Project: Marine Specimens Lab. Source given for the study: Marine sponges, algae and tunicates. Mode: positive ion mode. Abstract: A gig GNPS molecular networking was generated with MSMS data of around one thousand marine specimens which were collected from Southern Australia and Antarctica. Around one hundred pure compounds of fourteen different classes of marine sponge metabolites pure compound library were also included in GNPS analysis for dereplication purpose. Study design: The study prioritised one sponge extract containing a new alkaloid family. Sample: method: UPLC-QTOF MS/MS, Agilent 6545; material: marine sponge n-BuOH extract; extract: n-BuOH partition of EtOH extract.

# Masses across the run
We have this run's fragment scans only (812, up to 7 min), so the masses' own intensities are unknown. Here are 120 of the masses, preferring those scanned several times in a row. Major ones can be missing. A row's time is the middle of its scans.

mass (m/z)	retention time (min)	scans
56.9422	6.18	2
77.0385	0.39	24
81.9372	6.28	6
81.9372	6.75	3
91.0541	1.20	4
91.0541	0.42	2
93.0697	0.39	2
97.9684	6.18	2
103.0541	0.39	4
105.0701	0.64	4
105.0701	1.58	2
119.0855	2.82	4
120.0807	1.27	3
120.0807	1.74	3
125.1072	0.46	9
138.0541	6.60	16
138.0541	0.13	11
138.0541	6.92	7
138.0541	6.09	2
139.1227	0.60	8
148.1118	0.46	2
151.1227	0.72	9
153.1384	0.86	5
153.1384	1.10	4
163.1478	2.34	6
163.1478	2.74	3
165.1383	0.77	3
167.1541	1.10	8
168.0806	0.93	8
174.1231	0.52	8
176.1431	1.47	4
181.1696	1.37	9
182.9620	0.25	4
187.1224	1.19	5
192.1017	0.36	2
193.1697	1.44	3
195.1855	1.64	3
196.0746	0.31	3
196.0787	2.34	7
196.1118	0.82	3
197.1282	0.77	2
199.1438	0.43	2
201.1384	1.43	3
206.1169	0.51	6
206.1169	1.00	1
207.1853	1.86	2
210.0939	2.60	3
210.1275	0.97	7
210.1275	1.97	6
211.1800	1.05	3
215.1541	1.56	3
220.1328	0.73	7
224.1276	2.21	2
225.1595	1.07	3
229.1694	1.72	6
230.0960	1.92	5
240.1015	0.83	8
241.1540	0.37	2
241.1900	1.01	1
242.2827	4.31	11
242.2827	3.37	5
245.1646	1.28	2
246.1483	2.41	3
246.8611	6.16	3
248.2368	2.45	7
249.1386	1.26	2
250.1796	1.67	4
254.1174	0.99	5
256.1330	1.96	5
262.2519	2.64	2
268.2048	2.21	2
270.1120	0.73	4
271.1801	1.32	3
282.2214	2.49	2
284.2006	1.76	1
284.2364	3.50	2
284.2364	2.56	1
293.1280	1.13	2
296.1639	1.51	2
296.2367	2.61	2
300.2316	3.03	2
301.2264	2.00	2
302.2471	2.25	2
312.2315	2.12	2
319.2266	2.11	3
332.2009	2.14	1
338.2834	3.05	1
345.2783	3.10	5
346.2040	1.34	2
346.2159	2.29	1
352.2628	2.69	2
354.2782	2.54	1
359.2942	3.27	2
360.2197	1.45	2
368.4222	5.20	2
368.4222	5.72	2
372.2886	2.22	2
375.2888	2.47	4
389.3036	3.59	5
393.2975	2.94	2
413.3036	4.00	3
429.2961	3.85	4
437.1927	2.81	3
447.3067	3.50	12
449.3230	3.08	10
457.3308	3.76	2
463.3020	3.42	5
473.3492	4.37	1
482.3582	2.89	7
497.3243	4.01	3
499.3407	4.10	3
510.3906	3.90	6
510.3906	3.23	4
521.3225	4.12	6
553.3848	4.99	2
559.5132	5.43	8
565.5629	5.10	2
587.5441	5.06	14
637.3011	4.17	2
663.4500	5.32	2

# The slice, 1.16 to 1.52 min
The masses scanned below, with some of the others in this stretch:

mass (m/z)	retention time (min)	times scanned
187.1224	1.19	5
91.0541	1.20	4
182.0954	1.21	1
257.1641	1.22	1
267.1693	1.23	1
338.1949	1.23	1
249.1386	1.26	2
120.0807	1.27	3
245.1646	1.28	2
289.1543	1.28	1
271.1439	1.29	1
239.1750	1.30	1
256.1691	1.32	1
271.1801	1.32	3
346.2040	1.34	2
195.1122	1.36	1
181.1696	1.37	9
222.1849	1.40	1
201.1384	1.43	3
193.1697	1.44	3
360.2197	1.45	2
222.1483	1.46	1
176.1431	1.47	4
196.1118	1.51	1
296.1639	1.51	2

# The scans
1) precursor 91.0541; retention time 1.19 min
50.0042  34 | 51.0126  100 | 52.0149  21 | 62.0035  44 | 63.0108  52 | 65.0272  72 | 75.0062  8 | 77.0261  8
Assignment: Composition C7H7+; not identified further. This scan alone may not settle the call. Much of the strong signal is not assigned to this ion.

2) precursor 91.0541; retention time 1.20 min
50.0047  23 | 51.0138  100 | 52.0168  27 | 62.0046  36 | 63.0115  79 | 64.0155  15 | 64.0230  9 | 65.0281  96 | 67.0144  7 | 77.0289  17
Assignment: Composition C7H7+; not identified further. This scan alone may not settle the call. Much of the strong signal is not assigned to this ion.

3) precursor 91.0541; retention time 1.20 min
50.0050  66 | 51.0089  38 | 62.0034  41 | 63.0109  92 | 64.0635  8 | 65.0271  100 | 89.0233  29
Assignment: Tentative composition C7H7+. This scan alone may not settle the call. Much of the strong signal is not assigned to this ion.

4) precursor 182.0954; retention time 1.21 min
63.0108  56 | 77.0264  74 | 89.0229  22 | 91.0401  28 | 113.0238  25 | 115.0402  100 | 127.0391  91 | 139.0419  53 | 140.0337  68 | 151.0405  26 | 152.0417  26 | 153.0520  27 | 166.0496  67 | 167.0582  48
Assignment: Low-mass fragments fit 113.0238 C5H5O3+.

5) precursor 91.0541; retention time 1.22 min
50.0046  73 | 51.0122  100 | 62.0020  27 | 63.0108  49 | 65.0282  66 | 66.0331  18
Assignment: Tentative composition C7H7+. This scan alone may not settle the call. Much of the strong signal is not assigned to this ion.

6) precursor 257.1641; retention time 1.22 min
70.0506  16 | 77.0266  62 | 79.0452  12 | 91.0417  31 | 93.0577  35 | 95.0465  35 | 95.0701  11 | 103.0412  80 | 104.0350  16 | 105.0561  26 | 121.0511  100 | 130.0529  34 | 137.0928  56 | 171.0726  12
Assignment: Formula candidates: C16H21N2O+ 0.71. The first would be C16H20N2O as [M+H]+.

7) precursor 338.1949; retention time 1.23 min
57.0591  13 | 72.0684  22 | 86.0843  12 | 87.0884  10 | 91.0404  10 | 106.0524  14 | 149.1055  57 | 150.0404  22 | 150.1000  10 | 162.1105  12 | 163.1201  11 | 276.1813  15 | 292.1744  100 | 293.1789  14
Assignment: Unassigned.

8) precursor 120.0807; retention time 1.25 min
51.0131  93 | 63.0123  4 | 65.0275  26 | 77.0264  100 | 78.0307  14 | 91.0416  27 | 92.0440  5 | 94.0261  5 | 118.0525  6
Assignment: Composition C8H10N+; not identified further. This scan alone may not settle the call. Much of the strong signal is not assigned to this ion.

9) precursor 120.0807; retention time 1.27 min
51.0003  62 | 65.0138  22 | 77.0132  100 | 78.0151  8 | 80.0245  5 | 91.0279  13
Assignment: Composition C8H10N+; not identified further. This scan alone may not settle the call. Much of the strong signal is not assigned to this ion.

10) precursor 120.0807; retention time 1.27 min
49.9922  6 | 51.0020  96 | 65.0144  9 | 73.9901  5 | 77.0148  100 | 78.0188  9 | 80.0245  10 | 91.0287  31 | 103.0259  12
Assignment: Composition C8H10N+; not identified further. This scan alone may not settle the call. Much of the strong signal is not assigned to this ion.

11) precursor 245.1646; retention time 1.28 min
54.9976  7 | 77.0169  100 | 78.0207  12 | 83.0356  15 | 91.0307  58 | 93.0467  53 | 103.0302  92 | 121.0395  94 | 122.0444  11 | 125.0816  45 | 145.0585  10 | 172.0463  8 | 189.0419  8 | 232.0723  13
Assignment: Tentative composition C15H21N2O+. This scan alone may not settle the call. Much of the strong signal is not assigned to this ion.

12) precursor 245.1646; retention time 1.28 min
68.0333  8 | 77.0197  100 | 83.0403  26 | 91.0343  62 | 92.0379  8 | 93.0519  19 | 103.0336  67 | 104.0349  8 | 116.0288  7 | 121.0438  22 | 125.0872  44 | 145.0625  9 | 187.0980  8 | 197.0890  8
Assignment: Tentative composition C15H21N2O+. This scan alone may not settle the call. Much of the strong signal is not assigned to this ion.

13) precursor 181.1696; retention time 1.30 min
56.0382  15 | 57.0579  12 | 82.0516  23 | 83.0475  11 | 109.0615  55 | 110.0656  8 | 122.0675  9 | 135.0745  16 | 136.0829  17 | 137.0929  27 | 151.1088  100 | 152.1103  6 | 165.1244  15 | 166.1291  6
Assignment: Tentative composition C11H21N2+. This scan alone may not settle the call. Much of the strong signal is not assigned to this ion.

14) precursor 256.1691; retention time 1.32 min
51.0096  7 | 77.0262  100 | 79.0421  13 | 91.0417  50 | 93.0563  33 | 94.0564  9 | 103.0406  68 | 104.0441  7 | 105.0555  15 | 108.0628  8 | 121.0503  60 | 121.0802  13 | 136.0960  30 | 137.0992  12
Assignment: Tentative composition C17H22NO+. Confidence 0.58.

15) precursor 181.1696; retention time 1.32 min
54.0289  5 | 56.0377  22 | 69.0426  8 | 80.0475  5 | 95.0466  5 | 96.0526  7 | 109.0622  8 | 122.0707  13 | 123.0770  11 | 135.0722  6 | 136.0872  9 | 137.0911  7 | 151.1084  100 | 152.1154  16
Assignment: Tentative composition C11H21N2+. This scan alone may not settle the call. Much of the strong signal is not assigned to this ion.

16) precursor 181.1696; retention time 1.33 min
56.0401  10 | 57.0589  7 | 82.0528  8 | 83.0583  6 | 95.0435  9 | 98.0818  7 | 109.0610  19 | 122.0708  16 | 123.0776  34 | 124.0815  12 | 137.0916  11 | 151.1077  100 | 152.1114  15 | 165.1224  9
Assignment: Tentative composition C11H21N2+. This scan alone may not settle the call. Much of the strong signal is not assigned to this ion.

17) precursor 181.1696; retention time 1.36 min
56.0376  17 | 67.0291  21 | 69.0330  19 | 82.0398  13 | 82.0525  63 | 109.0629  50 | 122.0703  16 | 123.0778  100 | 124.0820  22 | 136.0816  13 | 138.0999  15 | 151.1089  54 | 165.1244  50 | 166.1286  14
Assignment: Tentative composition C11H21N2+. This scan alone may not settle the call. Much of the strong signal is not assigned to this ion.

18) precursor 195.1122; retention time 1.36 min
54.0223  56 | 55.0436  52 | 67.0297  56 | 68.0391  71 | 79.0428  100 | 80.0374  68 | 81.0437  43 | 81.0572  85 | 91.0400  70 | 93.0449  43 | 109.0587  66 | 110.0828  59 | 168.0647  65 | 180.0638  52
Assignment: Tentative composition C10H15N2O2+. Much of the strong signal is not assigned to this ion.

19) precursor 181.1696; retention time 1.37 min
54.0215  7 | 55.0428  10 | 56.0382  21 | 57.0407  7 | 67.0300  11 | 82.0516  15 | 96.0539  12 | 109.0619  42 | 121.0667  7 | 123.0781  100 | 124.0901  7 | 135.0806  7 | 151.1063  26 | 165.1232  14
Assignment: Tentative composition C11H21N2+. This scan alone may not settle the call. Much of the strong signal is not assigned to this ion.

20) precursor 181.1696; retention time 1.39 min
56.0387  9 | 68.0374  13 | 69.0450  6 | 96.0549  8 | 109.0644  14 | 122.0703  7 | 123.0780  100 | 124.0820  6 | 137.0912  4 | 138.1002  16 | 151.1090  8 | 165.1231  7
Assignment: Tentative composition C11H21N2+. This scan alone may not settle the call. Much of the strong signal is not assigned to this ion.

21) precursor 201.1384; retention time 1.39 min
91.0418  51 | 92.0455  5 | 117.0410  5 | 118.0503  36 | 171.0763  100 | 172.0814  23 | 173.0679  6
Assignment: Tentative composition C13H17N2+. This scan alone may not settle the call. Much of the strong signal is not assigned to this ion.

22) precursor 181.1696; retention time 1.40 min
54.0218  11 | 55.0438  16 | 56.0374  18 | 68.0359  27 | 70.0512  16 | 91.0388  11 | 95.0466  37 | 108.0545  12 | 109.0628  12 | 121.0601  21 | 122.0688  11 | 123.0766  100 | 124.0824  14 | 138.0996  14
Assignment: Tentative composition C11H21N2+. This scan alone may not settle the call. Much of the strong signal is not assigned to this ion.

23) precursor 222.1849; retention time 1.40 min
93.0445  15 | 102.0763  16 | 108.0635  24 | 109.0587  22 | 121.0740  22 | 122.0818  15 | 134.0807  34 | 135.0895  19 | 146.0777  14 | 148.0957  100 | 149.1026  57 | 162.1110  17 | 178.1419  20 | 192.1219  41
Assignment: Composition C14H24NO+; not identified further. This scan alone may not settle the call. Much of the strong signal is not assigned to this ion.

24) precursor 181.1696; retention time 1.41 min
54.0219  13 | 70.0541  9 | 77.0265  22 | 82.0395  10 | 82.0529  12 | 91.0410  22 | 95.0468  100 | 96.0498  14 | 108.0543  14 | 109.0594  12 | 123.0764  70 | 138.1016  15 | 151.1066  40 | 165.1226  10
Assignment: Tentative composition C11H21N2+. This scan alone may not settle the call. Much of the strong signal is not assigned to this ion.

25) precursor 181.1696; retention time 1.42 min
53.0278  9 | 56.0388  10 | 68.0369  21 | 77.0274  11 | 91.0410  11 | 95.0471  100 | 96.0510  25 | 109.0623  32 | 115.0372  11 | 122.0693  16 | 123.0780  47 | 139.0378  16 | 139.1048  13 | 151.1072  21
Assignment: Tentative composition C11H21N2+. This scan alone may not settle the call. Much of the strong signal is not assigned to this ion.

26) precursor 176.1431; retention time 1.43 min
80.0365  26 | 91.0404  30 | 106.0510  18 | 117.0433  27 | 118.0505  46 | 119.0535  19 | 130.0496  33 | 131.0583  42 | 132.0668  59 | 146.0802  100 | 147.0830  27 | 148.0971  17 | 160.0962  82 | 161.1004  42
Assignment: Tentative composition C12H18N+. Another ion of the same compound would help confirm this. Much of the strong signal is not assigned to this ion.

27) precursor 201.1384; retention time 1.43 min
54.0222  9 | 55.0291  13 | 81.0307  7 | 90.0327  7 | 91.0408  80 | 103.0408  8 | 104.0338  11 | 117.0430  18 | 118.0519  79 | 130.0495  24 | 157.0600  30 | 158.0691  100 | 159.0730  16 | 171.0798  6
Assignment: Tentative composition C13H17N2+. This scan alone may not settle the call. Much of the strong signal is not assigned to this ion.

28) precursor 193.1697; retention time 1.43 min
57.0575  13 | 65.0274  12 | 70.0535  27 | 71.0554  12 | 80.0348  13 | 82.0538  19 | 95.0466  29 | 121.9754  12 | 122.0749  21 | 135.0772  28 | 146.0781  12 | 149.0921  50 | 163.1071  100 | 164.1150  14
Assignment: Not annotated.

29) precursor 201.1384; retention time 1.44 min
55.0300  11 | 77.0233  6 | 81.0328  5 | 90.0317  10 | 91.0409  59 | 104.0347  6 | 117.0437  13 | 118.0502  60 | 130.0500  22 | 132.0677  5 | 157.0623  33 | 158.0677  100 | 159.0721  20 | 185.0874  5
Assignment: Tentative composition C13H17N2+. This scan alone may not settle the call. Much of the strong signal is not assigned to this ion.

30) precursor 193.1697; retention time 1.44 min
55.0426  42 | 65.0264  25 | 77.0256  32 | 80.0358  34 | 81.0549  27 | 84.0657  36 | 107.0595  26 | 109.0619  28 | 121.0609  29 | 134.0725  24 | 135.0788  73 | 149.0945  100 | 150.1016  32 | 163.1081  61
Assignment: No annotation.

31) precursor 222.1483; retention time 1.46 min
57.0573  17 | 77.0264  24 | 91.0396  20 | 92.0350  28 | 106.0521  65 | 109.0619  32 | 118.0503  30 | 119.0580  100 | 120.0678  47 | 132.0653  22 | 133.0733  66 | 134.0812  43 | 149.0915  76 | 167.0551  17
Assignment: No annotation.

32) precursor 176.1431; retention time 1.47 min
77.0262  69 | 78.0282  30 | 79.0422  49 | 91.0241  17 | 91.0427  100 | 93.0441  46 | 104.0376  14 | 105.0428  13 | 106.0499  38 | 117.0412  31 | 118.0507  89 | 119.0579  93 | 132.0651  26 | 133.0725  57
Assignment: Tentative composition C12H18N+. Another ion of the same compound would help confirm this. Much of the strong signal is not assigned to this ion.

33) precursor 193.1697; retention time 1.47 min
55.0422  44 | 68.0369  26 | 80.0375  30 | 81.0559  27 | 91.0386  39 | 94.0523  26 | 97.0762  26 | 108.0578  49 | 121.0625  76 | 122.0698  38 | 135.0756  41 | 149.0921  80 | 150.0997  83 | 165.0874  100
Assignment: Low-mass fragments fit 97.0762 C5H9N2+.

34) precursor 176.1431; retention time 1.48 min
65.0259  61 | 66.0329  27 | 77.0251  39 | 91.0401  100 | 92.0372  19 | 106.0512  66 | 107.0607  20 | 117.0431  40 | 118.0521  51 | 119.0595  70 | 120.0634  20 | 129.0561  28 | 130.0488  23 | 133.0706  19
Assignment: Tentative composition C12H18N+. Another ion of the same compound would help confirm this. Much of the strong signal is not assigned to this ion.

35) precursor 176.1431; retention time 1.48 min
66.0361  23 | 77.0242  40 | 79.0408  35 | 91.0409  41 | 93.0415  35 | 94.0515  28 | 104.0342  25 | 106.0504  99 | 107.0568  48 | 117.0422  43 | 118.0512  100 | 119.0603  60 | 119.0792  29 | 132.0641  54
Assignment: Tentative composition C12H18N+. Another ion of the same compound would help confirm this. Much of the strong signal is not assigned to this ion.

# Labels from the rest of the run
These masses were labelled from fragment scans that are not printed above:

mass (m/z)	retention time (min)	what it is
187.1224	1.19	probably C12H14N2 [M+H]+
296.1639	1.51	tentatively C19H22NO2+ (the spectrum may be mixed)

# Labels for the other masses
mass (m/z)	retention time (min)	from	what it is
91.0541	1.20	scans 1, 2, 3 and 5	probably C7H7+ (the spectrum may be mixed)
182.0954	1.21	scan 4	unknown
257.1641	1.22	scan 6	unknown
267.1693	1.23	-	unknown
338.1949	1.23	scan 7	unknown
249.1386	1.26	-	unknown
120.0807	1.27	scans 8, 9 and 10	probably C8H10N+ (the spectrum may be mixed)
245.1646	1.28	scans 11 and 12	tentatively C15H21N2O+ (the spectrum may be mixed)
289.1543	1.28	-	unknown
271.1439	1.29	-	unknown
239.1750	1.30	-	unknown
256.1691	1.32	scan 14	tentatively C17H22NO+
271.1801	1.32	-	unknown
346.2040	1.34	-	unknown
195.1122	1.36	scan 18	tentatively C10H15N2O2+ (the spectrum may be mixed)
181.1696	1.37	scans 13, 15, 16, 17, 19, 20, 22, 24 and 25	tentatively C11H21N2+ (the spectrum may be mixed)
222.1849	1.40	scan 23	probably C14H24NO+ (the spectrum may be mixed)
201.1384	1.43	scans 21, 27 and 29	tentatively C13H17N2+ (the spectrum may be mixed)
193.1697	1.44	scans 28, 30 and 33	unknown
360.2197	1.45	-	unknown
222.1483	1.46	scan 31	unknown
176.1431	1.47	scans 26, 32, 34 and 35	tentatively C12H18N+ (the spectrum may be mixed)
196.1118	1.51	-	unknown